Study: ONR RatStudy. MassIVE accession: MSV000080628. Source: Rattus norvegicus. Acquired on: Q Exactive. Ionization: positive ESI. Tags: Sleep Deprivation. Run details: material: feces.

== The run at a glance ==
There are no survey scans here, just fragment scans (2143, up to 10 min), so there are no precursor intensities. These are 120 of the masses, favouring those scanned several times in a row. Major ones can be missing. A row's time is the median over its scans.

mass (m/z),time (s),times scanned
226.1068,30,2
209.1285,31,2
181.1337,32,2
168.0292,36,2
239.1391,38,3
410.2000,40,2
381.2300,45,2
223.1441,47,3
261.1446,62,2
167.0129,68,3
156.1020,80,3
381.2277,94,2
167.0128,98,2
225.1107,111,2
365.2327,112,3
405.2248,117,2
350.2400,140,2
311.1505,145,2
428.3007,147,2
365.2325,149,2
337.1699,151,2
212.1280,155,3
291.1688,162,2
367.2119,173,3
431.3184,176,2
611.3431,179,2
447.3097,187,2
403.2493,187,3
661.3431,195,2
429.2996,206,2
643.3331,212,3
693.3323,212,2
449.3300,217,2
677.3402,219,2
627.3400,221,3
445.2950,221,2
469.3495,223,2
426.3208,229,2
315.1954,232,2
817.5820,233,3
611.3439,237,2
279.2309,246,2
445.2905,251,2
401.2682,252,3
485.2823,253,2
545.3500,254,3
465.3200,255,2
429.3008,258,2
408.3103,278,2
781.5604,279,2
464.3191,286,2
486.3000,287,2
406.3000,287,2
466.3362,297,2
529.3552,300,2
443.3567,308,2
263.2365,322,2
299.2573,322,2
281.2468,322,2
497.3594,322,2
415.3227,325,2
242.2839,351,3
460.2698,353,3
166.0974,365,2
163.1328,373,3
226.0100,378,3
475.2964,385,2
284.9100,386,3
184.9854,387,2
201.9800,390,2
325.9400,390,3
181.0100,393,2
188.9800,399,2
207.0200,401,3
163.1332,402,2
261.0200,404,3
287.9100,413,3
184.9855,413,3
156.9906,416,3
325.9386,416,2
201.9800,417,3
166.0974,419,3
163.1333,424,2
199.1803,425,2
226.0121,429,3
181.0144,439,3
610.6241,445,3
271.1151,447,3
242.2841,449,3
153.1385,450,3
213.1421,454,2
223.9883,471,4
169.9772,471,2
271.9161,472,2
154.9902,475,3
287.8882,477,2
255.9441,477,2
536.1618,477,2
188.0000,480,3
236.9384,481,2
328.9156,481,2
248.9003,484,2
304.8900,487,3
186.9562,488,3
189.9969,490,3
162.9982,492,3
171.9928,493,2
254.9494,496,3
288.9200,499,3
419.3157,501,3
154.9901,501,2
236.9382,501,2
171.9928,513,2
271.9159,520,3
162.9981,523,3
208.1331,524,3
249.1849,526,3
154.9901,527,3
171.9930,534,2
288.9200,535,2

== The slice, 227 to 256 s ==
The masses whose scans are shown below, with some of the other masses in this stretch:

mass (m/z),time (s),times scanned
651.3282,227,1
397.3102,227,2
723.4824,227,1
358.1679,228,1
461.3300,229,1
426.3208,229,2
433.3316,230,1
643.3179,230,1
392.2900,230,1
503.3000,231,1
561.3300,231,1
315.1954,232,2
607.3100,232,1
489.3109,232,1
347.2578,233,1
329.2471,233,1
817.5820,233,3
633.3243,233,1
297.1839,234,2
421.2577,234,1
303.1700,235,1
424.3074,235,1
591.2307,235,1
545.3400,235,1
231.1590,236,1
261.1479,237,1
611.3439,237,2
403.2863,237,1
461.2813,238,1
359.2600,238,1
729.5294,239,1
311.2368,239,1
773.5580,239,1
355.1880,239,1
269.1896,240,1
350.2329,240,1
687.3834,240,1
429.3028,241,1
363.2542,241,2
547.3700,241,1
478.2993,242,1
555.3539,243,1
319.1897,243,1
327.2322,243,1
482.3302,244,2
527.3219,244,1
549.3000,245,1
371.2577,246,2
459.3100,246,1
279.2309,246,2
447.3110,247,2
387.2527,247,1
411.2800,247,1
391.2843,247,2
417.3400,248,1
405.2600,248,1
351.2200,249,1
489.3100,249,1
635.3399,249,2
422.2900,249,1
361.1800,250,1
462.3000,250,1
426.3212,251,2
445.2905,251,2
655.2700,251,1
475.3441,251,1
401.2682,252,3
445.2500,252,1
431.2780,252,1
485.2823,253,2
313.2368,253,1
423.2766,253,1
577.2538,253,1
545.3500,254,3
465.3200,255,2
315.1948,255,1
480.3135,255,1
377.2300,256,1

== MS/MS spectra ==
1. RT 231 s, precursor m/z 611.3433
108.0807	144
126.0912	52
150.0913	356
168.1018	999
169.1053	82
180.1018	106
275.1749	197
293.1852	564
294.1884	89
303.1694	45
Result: Best ion formula, uncertain: C33H47N4O7+. Confidence 0.85. Class: Tetrapyrroles and derivatives.
Peak formulas, by exact mass:
- 108.0807 = C7H10N+
- 126.0912 = C7H12NO+
- 150.0913 = C9H12NO+
- 168.1018 = C9H14NO2+
- 180.1018 = C10H14NO2+
- 275.1749 = C16H23N2O2+
- 293.1852 = C16H25N2O3+
- 303.1694 = C17H23N2O3+

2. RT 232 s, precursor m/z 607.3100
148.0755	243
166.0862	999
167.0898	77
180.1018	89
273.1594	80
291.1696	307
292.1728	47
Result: Best ion formula, uncertain: C33H43N4O7+. Confidence 0.88. Class: Tetrapyrroles and derivatives.
Peak formulas, by exact mass:
- 148.0755 = C9H10NO+
- 166.0862 = C9H12NO2+
- 180.1018 = C10H14NO2+
- 273.1594 = C16H21N2O2+
- 291.1696 = C16H23N2O3+

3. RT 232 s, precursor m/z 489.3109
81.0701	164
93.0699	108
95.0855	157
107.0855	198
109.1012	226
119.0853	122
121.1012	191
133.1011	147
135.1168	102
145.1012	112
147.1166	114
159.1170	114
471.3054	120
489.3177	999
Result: Small ions: 159.1170 C12H15+, 147.1166 C11H15+, 145.1012 C11H13+, 135.1168 C10H15+, 133.1011 C10H13+, 121.1012 C9H13+, 119.0853 C9H11+, 109.1012 C8H13+, 107.0855 C8H11+, 95.0855 C7H11+, 93.0699 C7H9+, 81.0701 C6H9+. Tentative formulas, best first: C31H41N2O3+ 0.25; C29H46O4P+ 0.10.

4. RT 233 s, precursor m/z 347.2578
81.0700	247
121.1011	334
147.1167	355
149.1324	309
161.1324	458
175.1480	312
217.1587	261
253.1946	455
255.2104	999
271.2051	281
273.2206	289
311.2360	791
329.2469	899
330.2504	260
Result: The ion is C22H35O3+. Confidence 1.00. Class: Steroids and steroid derivatives.
Peak formulas, by exact mass:
- 81.0700 = C6H9+
- 121.1011 = C9H13+
- 147.1167 = C11H15+
- 149.1324 = C11H17+
- 161.1324 = C12H17+
- 175.1480 = C13H19+
- 217.1587 = C15H21O+
- 253.1946 = C19H25+
- 255.2104 = C19H27+ (C3H8O3 lost)
- 271.2051 = C19H27O+ (C3H8O2 lost)
- 273.2206 = C19H29O+ (C3H6O2 lost)
- 311.2360 = C22H31O+ (2 H2O lost)
- 329.2469 = C22H33O2+ (H2O lost)

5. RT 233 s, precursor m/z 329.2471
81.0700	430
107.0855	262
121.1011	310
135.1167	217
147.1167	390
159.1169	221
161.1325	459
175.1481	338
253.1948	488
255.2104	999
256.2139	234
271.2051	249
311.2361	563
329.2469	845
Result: The ion is C22H33O2+. Confidence 1.00. Class: Steroids and steroid derivatives. May be an in-source fragment.
Peak formulas, by exact mass:
- 81.0700 = C6H9+
- 107.0855 = C8H11+
- 121.1011 = C9H13+
- 135.1167 = C10H15+
- 147.1167 = C11H15+
- 159.1169 = C12H15+
- 161.1325 = C12H17+
- 175.1481 = C13H19+
- 253.1948 = C19H25+ (C3H8O2 lost)
- 255.2104 = C19H27+ (C3H6O2 lost)
- 271.2051 = C19H27O+ (C3H6O lost)
- 311.2361 = C22H31O+ (H2O lost)
- 329.2469 = C22H33O2+ (precursor)

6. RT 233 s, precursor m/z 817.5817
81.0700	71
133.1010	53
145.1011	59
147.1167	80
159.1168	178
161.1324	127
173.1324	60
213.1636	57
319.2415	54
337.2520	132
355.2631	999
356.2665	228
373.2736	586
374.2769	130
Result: The ion is C48H81O10+. Confidence 1.00. Class: Steroids and steroid derivatives.
Peak formulas, by exact mass:
- 81.0700 = C6H9+
- 133.1010 = C10H13+
- 145.1011 = C11H13+
- 147.1167 = C11H15+
- 159.1168 = C12H15+
- 161.1324 = C12H17+
- 173.1324 = C13H17+
- 213.1636 = C16H21+
- 319.2415 = C24H31+
- 337.2520 = C24H33O+
- 355.2631 = C24H35O2+
- 373.2736 = C24H37O3+

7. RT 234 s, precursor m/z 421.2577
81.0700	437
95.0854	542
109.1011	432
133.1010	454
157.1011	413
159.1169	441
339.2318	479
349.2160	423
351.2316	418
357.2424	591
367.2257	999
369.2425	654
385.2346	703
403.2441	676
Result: The ion is C24H37O6+. Confidence 0.99.
Peak formulas, by exact mass:
- 81.0700 = C6H9+
- 95.0854 = C7H11+
- 109.1011 = C8H13+
- 133.1010 = C10H13+
- 157.1011 = C12H13+
- 159.1169 = C12H15+
- 339.2318 = C23H31O2+
- 349.2160 = C24H29O2+
- 357.2424 = C23H33O3+ (CH2O2 + H2O lost)
- 367.2257 = C24H31O3+ (3 H2O lost)
- 385.2346 = C24H33O4+ (2 H2O lost)

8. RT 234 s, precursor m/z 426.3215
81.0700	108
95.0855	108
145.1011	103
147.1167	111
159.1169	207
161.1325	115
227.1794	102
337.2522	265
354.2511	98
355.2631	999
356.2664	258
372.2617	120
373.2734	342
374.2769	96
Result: Level 3: C24H40O5 | [M+NH4]+ | cholic acid or isomer | CC(CCC(=O)O)C1CCC2C3C(O)CC4CC(O)CCC4(C)C3CC(O)C12C. Belongs to Steroids and steroid derivatives.
Peak formulas, by exact mass:
- 81.0700 = C6H9+
- 95.0855 = C7H11+
- 145.1011 = C11H13+
- 147.1167 = C11H15+
- 159.1169 = C12H15+
- 161.1325 = C12H17+
- 227.1794 = C17H23+
- 337.2522 = C24H33O+
- 355.2631 = C24H35O2+
- 373.2734 = C24H37O3+ (2 H2O + NH3 lost)

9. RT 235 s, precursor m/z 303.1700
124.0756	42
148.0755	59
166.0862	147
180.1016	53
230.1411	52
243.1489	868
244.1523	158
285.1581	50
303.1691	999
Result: The ion is C17H23N2O3+. Confidence 0.99. Class: Tetrapyrroles and derivatives.
Peak formulas, by exact mass:
- 124.0756 = C7H10NO+
- 148.0755 = C9H10NO+
- 166.0862 = C9H12NO2+
- 180.1016 = C10H14NO2+
- 243.1489 = C15H19N2O+ (C2H4O2 lost)
- 285.1581 = C17H21N2O2+ (H2O lost)
- 303.1691 = C17H23N2O3+ (precursor)

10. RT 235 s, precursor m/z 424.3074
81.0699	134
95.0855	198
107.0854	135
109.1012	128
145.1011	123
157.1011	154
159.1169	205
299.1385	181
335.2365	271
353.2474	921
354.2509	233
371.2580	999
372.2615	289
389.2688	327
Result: C24H38O5, [M+NH4]+: 3-Dehydrocholic acid or an isomer (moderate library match). CC(CCC(=O)O)C1CCC2C3C(O)CC4CC(=O)CCC4(C)C3CC(O)C12C. Compound class: Lipids and lipid-like molecules / Steroids and steroid derivatives.
Peak formulas, by exact mass:
- 81.0699 = C6H9+
- 95.0855 = C7H11+
- 107.0854 = C8H11+
- 145.1011 = C11H13+
- 157.1011 = C12H13+
- 159.1169 = C12H15+
- 335.2365 = C24H31O+
- 353.2474 = C24H33O2+
- 371.2580 = C24H35O3+ (2 H2O + NH3 lost)

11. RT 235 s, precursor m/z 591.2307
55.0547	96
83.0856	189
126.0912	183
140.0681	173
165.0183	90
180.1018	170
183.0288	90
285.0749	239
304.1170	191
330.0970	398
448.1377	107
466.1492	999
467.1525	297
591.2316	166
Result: Small ions: 83.0856 C6H11+, 55.0547 C4H7+.

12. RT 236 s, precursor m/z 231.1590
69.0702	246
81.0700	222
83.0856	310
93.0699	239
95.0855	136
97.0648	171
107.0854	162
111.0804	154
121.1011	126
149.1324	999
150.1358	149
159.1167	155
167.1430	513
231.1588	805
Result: Ion C12H23O4+, likely [M+H]+ of C12H22O4; structure open. Confidence 0.98. Class: Fatty Acyls.
Peak formulas, by exact mass:
- 69.0702 = C5H9+
- 81.0700 = C6H9+
- 83.0856 = C6H11+
- 93.0699 = C7H9+
- 95.0855 = C7H11+
- 97.0648 = C6H9O+
- 107.0854 = C8H11+
- 111.0804 = C7H11O+
- 121.1011 = C9H13+
- 149.1324 = C11H17+
- 159.1167 = C12H15+
- 167.1430 = C11H19O+ (CH2O2 + H2O lost)
- 231.1588 = C12H23O4+ (precursor)
Ranked candidates for C12H22O4 [M+H]+:
- 40% Dodecanedioic acid, O=C(O)CCCCCCCCCCC(=O)O
- 60% something else

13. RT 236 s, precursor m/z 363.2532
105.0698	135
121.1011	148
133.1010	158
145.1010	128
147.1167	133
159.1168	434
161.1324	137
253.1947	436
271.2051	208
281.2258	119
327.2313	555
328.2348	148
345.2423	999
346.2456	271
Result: Level 3: related to the [M+H-2H2O]+ ion of Varanic acid, CC(CCC(O)C(C)C(=O)O)C1CCC2C3C(O)CC4CC(O)CCC4(C)C3CC(O)C12C, with -C5H8 (-68.0626 Da). (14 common, 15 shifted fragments) Ion formula C22H35O4+. The formula is firmer than the structure.
Peak formulas, by exact mass:
- 105.0698 = C8H9+
- 121.1011 = C9H13+
- 133.1010 = C10H13+
- 145.1010 = C11H13+
- 147.1167 = C11H15+
- 159.1168 = C12H15+
- 161.1324 = C12H17+
- 253.1947 = C19H25+
- 271.2051 = C19H27O+ (C3H8O3 lost)
- 281.2258 = C21H29+
- 327.2313 = C22H31O2+ (2 H2O lost)
- 345.2423 = C22H33O3+ (H2O lost)

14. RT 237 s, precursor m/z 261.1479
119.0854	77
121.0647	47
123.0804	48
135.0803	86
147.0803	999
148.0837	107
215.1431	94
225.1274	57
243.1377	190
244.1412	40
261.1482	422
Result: The ion is C16H21O3+. Confidence 1.00.
Peak formulas, by exact mass:
- 119.0854 = C9H11+
- 121.0647 = C8H9O+
- 123.0804 = C8H11O+
- 135.0803 = C9H11O+
- 147.0803 = C10H11O+
- 215.1431 = C15H19O+ (CH2O2 lost)
- 225.1274 = C16H17O+ (2 H2O lost)
- 243.1377 = C16H19O2+ (H2O lost)
- 261.1482 = C16H21O3+ (precursor)

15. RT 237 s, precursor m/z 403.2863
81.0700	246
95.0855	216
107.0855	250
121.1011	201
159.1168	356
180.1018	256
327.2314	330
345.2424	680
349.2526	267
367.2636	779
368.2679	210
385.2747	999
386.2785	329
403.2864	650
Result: The ion is C25H39O4+. Confidence 1.00. Class: Steroids and steroid derivatives.
Peak formulas, by exact mass:
- 81.0700 = C6H9+
- 95.0855 = C7H11+
- 107.0855 = C8H11+
- 121.1011 = C9H13+
- 159.1168 = C12H15+
- 327.2314 = C22H31O2+ (C3H8O2 lost)
- 345.2424 = C22H33O3+ (C3H6O lost)
- 349.2526 = C25H33O+ (3 H2O lost)
- 367.2636 = C25H35O2+ (2 H2O lost)
- 385.2747 = C25H37O3+ (H2O lost)
- 403.2864 = C25H39O4+ (precursor)

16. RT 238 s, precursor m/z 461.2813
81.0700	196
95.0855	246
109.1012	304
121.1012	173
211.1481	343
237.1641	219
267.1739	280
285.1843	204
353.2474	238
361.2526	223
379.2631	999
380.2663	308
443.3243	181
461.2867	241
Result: Small ions: 121.1012 C9H13+, 109.1012 C8H13+, 95.0855 C7H11+, 81.0700 C6H9+.

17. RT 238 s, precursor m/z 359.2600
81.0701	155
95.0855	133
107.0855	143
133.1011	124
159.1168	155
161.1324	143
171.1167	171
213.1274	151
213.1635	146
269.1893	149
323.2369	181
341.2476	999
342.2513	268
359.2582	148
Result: The ion is C23H35O3+. Confidence 1.00. Class: Steroids and steroid derivatives.
Peak formulas, by exact mass:
- 81.0701 = C6H9+
- 95.0855 = C7H11+
- 107.0855 = C8H11+
- 133.1011 = C10H13+
- 159.1168 = C12H15+
- 161.1324 = C12H17+
- 171.1167 = C13H15+
- 213.1274 = C15H17O+
- 213.1635 = C16H21+
- 269.1893 = C19H25O+ (C4H10O2 lost)
- 323.2369 = C23H31O+ (2 H2O lost)
- 341.2476 = C23H33O2+ (H2O lost)
- 359.2582 = C23H35O3+ (precursor)

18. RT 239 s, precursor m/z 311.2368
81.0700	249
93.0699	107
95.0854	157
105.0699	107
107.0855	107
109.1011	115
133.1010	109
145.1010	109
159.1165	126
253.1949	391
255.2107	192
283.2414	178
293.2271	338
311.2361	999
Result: Best ion formula, uncertain: C22H31O+. Confidence 0.50.
Peak formulas, by exact mass:
- 81.0700 = C6H9+
- 93.0699 = C7H9+
- 95.0854 = C7H11+
- 105.0699 = C8H9+
- 107.0855 = C8H11+
- 109.1011 = C8H13+
- 133.1010 = C10H13+
- 145.1010 = C11H13+
- 159.1165 = C12H15+
- 253.1949 = C19H25+ (C3H6O lost)
- 255.2107 = C19H27+ (C3H4O lost)
- 283.2414 = C21H31+ (CO lost)
- 293.2271 = C22H29+ (H2O lost)
- 311.2361 = C22H31O+ (precursor)
Ranked candidates:
- 29% CC(C=O)C1CCC2C3=CC=C4CC(O)CCC4(C)C3CCC21C as [M+H-H2O]+
- 6% CC(C=O)C1CCC2C3C(O)C=C4CC(O)CCC4(C)C3CCC12C as [M+H-2H2O]+
- 6% CC(C(=O)O)C1CCC2C3CCC4=CCC=CC4(C)C3CCC12C as [M+H-H2O]+
- 59% something else

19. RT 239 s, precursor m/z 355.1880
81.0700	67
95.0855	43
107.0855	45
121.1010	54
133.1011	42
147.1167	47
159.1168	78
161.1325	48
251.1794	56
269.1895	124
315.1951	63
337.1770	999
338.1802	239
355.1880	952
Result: Ion C20H28NaO4+, likely [M+Na]+ of C20H28O4; structure open. Confidence 0.98. Class: Prenol lipids.
Peak formulas, by exact mass:
- 81.0700 = C6H9+
- 95.0855 = C7H11+
- 107.0855 = C8H11+
- 121.1010 = C9H13+
- 133.1011 = C10H13+
- 147.1167 = C11H15+
- 159.1168 = C12H15+
- 161.1325 = C12H17+
- 251.1794 = C19H23+
- 269.1895 = C19H25O+ (CH3NaO3 lost)
- 337.1770 = C20H26NaO3+ (H2O lost)
- 355.1880 = C20H28NaO4+ (precursor)

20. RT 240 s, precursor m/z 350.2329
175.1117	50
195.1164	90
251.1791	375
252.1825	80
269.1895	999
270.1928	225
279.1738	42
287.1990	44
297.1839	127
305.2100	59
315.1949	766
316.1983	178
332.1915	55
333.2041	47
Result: Elutes with scan 19, and together they fit one molecule, C20H28O4, as [M+Na]+ there and [M+NH4]+ here. [M+NH4]+ of C20H28O4; a weak lead is CC(C)(O)c1ccc2c(c1)C(O)CC1C(C)(C(=O)O)CCCC21C or something close to it. Confidence 0.65.
Peak formulas, by exact mass:
- 175.1117 = C12H15O+
- 251.1791 = C19H23+
- 269.1895 = C19H25O+
- 279.1738 = C20H23O+
- 287.1990 = C19H27O2+ (CH5NO2 lost)
- 297.1839 = C20H25O2+ (2 H2O + NH3 lost)
- 305.2100 = C19H29O3+ (CH3NO lost)
- 315.1949 = C20H27O3+ (H2O + NH3 lost)
- 333.2041 = C20H29O4+ (NH3 lost)
Ranked candidates for C20H28O4 [M+NH4]+:
- 28% CC(C)(O)c1ccc2c(c1)C(O)CC1C(C)(C(=O)O)CCCC21C
- 12% CC(CO)c1ccc2c(c1)C(O)CC1C(C)(C(=O)O)CCCC21C
- 5% 1beta,7beta-Dihydroxydehydroabietic acid, CC(C)c1ccc2c(c1)C(O)CC1C(C)(C(=O)O)CCC(O)C21C
- 3% CC(C)(O)c1ccc2c(c1)CCC1C(C)(C(=O)O)CCC(O)C21C
- 3% CC(O)(CO)c1ccc2c(c1)CCC1C(C)(C(=O)O)CCCC21C
- 49% something else

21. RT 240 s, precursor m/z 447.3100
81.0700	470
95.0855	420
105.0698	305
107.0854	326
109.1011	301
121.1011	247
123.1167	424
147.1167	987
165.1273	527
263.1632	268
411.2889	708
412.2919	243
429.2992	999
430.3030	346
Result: The ion is C27H43O5+. Confidence 0.93.
Peak formulas, by exact mass:
- 81.0700 = C6H9+
- 95.0855 = C7H11+
- 105.0698 = C8H9+
- 107.0854 = C8H11+
- 109.1011 = C8H13+
- 121.1011 = C9H13+
- 123.1167 = C9H15+
- 147.1167 = C11H15+
- 165.1273 = C11H17O+
- 263.1632 = C16H23O3+
- 411.2889 = C27H39O3+ (2 H2O lost)
- 429.2992 = C27H41O4+ (H2O lost)

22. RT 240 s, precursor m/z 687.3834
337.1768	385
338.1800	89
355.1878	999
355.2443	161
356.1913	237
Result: Appears at about the same time as scan 20, and the two masses fit one molecule, C20H28O4, as [M+NH4]+ there and [2M+Na]+ here. So this ion is probably C40H56NaO8+.
Peak formulas, by exact mass:
- 337.1768 = C20H26NaO3+
- 355.1878 = C20H28NaO4+

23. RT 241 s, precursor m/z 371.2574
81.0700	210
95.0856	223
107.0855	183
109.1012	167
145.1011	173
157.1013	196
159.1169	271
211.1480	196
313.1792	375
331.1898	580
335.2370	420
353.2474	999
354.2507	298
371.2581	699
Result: The ion is C24H35O3+. Confidence 0.99. Class: Steroids and steroid derivatives.
Peak formulas, by exact mass:
- 81.0700 = C6H9+
- 95.0856 = C7H11+
- 107.0855 = C8H11+
- 109.1012 = C8H13+
- 145.1011 = C11H13+
- 157.1013 = C12H13+
- 159.1169 = C12H15+
- 211.1480 = C16H19+
- 313.1792 = C20H25O3+ (C4H10 lost)
- 335.2370 = C24H31O+ (2 H2O lost)
- 353.2474 = C24H33O2+ (H2O lost)
- 371.2581 = C24H35O3+ (precursor)

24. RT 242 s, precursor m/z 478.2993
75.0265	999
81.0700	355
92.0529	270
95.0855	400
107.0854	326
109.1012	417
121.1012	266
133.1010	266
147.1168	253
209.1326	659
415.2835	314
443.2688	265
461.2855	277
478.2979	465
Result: Ion C27H44NO4S+, likely [M+H]+ of C27H43NO4S; structure open. Confidence 0.82.
Peak formulas, by exact mass:
- 75.0265 = C3H7S+
- 81.0700 = C6H9+
- 92.0529 = C3H10NS+
- 95.0855 = C7H11+
- 107.0854 = C8H11+
- 109.1012 = C8H13+
- 121.1012 = C9H13+
- 133.1010 = C10H13+
- 147.1168 = C11H15+
- 209.1326 = C16H17+
- 415.2835 = C26H39O4+ (CH5NS lost)
- 478.2979 = C27H44NO4S+ (precursor)
Ranked candidates for C27H43NO4S [M+H]+:
- 15% CSCCNC(=O)CCC(C)C1CCC2C3C(=O)CC4CC(O)CCC4(C)C3CC(=O)C12C (in silico)
- 3% CSCCNC(=O)CCC(C)C1CCC2C3C(=O)C(=O)C4CC(O)CCC4(C)C3CCC12C (in silico)
- 82% something else

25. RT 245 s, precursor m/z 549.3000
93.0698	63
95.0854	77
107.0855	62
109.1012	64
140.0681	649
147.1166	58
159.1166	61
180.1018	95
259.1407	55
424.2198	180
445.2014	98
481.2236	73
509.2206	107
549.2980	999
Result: Small ions: 159.1166 C12H15+, 147.1166 C11H15+, 109.1012 C8H13+, 107.0855 C8H11+, 95.0854 C7H11+, 93.0698 C7H9+.

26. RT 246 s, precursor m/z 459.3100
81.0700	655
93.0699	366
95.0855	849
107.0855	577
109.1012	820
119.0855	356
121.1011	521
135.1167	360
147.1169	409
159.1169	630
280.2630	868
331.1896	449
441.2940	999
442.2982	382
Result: The ion is C28H43O5+. Confidence 0.92.
Peak formulas, by exact mass:
- 81.0700 = C6H9+
- 93.0699 = C7H9+
- 95.0855 = C7H11+
- 107.0855 = C8H11+
- 109.1012 = C8H13+
- 119.0855 = C9H11+
- 121.1011 = C9H13+
- 135.1167 = C10H15+
- 147.1169 = C11H15+
- 159.1169 = C12H15+
- 331.1896 = C20H27O4+

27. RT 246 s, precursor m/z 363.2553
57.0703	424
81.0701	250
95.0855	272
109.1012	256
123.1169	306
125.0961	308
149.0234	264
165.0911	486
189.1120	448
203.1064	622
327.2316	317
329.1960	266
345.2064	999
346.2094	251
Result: Ion C22H35O4+, likely [M+H]+ of C22H34O4; structure open. This scan alone may not settle the call. Confidence 0.76.
Peak formulas, by exact mass:
- 57.0703 = C4H9+
- 81.0701 = C6H9+
- 95.0855 = C7H11+
- 109.1012 = C8H13+
- 123.1169 = C9H15+
- 125.0961 = C8H13O+
- 149.0234 = C8H5O3+
- 165.0911 = C10H13O2+
- 189.1120 = C9H17O4+
- 203.1064 = C13H15O2+
- 327.2316 = C22H31O2+ (2 H2O lost)

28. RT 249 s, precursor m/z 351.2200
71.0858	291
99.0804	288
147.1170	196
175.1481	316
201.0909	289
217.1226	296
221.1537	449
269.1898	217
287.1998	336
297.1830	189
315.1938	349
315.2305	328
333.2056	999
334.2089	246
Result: Small ions: 147.1170 C11H15+, 71.0858 C5H11+.

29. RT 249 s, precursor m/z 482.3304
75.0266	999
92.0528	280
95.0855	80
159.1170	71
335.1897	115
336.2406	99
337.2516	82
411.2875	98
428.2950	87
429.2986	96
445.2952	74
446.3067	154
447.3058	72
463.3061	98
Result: [M+H]+ of C27H47NO4S; best candidate, uncertain: CSCCNC(=O)CCC(C)C1CCC2C3C(O)C(O)C4CC(O)CCC4(C)C3CCC12C. Confidence 0.52. Class: Steroids and steroid derivatives.
Peak formulas, by exact mass:
- 75.0266 = C3H7S+
- 92.0528 = C3H10NS+
- 95.0855 = C7H11+
- 159.1170 = C12H15+
- 335.1897 = C19H29NO2S+•
- 337.2516 = C24H33O+
- 446.3067 = C27H44NO2S+ (2 H2O lost)
Ranked candidates for C27H47NO4S [M+H]+:
- 52% CSCCNC(=O)CCC(C)C1CCC2C3C(O)C(O)C4CC(O)CCC4(C)C3CCC12C
- 17% CSCCNC(=O)CCC(C)C1CCC2C3C(O)CC4CC(O)CCC4(C)C3CC(O)C12C
- 31% something else

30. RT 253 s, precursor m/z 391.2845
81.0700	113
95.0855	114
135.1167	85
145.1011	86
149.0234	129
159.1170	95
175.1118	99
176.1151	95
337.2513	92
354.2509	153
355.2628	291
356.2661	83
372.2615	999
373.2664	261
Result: The ion is C24H39O4+. Some main peaks are unassigned, so the spectrum may be mixed.

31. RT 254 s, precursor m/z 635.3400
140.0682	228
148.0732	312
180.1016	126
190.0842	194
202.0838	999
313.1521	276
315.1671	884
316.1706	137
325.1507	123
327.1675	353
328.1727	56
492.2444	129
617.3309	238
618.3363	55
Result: Best ion formula, uncertain: C33H48N4NaO7+. Confidence 0.69.
Peak formulas, by exact mass:
- 140.0682 = C5H11NNaO2+
- 148.0732 = C7H11NNaO+
- 180.1016 = C10H14NO2+
- 190.0842 = C9H13NNaO2+
- 202.0838 = C10H13NNaO2+
- 492.2444 = C26H35N3NaO5+
- 617.3309 = C33H46N4NaO6+ (H2O lost)

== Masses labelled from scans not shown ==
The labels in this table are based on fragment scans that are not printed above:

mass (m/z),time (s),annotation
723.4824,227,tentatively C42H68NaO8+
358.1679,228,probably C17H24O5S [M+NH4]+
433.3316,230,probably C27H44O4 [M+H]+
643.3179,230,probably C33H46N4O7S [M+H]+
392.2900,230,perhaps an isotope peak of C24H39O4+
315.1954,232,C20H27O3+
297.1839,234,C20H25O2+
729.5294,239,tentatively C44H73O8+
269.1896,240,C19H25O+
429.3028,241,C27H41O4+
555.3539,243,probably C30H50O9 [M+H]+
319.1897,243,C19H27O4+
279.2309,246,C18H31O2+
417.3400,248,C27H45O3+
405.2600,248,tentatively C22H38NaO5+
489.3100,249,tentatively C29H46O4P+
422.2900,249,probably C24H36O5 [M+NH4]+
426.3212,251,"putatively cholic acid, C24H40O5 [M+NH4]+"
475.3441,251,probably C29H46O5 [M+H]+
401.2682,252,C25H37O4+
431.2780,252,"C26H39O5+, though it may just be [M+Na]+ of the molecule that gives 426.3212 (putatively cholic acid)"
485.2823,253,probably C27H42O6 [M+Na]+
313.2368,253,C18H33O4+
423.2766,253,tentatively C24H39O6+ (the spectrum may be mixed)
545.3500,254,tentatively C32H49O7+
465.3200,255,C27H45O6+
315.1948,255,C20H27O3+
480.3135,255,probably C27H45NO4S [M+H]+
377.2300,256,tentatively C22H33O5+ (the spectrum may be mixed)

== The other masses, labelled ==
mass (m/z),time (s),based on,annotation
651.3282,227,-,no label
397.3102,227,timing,probably [M+H-2H2O]+ of the molecule that gives 433.3316 (C27H44O4)
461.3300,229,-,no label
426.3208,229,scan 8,"tentatively cholic acid or an isomer, C24H40O5 [M+NH4]+"
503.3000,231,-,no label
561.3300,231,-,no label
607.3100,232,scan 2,tentatively C33H43N4O7+
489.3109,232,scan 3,no label
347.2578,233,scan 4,C22H35O3+
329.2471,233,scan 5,C22H33O2+
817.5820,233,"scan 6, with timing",probably [2M+H]+ of the molecule that gives 426.3208 (tentatively cholic acid or an isomer)
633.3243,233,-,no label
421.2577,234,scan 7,C24H37O6+
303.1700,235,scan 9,C17H23N2O3+
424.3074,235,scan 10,"tentatively 3-Dehydrocholic acid or an isomer, C24H38O5 [M+NH4]+"
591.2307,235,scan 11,no label
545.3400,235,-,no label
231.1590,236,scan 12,probably C12H22O4 [M+H]+
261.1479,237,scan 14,C16H21O3+
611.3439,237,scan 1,tentatively C33H47N4O7+
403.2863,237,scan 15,C25H39O4+
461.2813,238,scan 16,no label
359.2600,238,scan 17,C23H35O3+
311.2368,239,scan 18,tentatively C22H31O+
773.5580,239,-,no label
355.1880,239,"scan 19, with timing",probably [M+Na]+ of the molecule that gives 350.2329 (C20H28O4)
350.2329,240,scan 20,"tentatively CC(C)(O)c1ccc2c(c1)C(O)CC1C(C)(C(=O)O)CCCC21C or an isomer, C20H28O4 [M+NH4]+"
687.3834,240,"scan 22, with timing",probably [2M+Na]+ of the molecule that gives 350.2329 (C20H28O4)
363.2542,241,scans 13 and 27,probably C22H34O4 [M+H]+
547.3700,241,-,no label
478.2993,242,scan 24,probably C27H43NO4S [M+H]+
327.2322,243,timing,probably [M+H-2H2O]+ of the molecule that gives 363.2542 (C22H34O4)
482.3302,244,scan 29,"tentatively CSCCNC(=O)CCC(C)C1CCC2C3C(O)C(O)C4CC(O)CCC4(C)C3CCC12C, C27H47NO4S [M+H]+"
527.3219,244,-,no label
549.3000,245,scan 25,no label
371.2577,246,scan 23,C24H35O3+
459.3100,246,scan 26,C28H43O5+
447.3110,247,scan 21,C27H43O5+
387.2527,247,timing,probably [M+H-H2O]+ of the molecule that gives 422.2900 (C24H36O5)
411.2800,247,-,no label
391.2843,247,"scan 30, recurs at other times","probably C24H39O4+ (the spectrum may be mixed) (perhaps background, or a peak's tail)"
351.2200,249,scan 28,no label
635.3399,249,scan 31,tentatively C33H48N4NaO7+
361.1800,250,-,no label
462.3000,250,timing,probably [M+H-H2O]+ of the molecule that gives 480.3135 (C27H45NO4S)
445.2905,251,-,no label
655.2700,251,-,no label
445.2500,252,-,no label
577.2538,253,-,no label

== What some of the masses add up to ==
- At 229 s, 2 masses probably come from one molecule, tentatively cholic acid or an isomer (C24H40O5): 426.3208 [M+NH4]+ and 817.5820 [2M+H]+.
- At 230 s, 2 masses probably come from one molecule, C27H44O4: 433.3316 [M+H]+ and 397.3102 [M+H-2H2O]+.
- At 240 s, 3 masses probably come from one molecule, tentatively CC(C)(O)c1ccc2c(c1)C(O)CC1C(C)(C(=O)O)CCCC21C or an isomer (C20H28O4): 350.2329 [M+NH4]+, 355.1880 [M+Na]+ and 687.3834 [2M+Na]+.
- At 241 s, 2 masses probably come from one molecule, C22H34O4: 363.2542 [M+H]+ and 327.2322 [M+H-2H2O]+.
- At 249 s, 2 masses probably come from one molecule, C24H36O5: 422.2900 [M+NH4]+ and 387.2527 [M+H-H2O]+.
- At 255 s, 2 masses probably come from one molecule, C27H45NO4S: 480.3135 [M+H]+ and 462.3000 [M+H-H2O]+.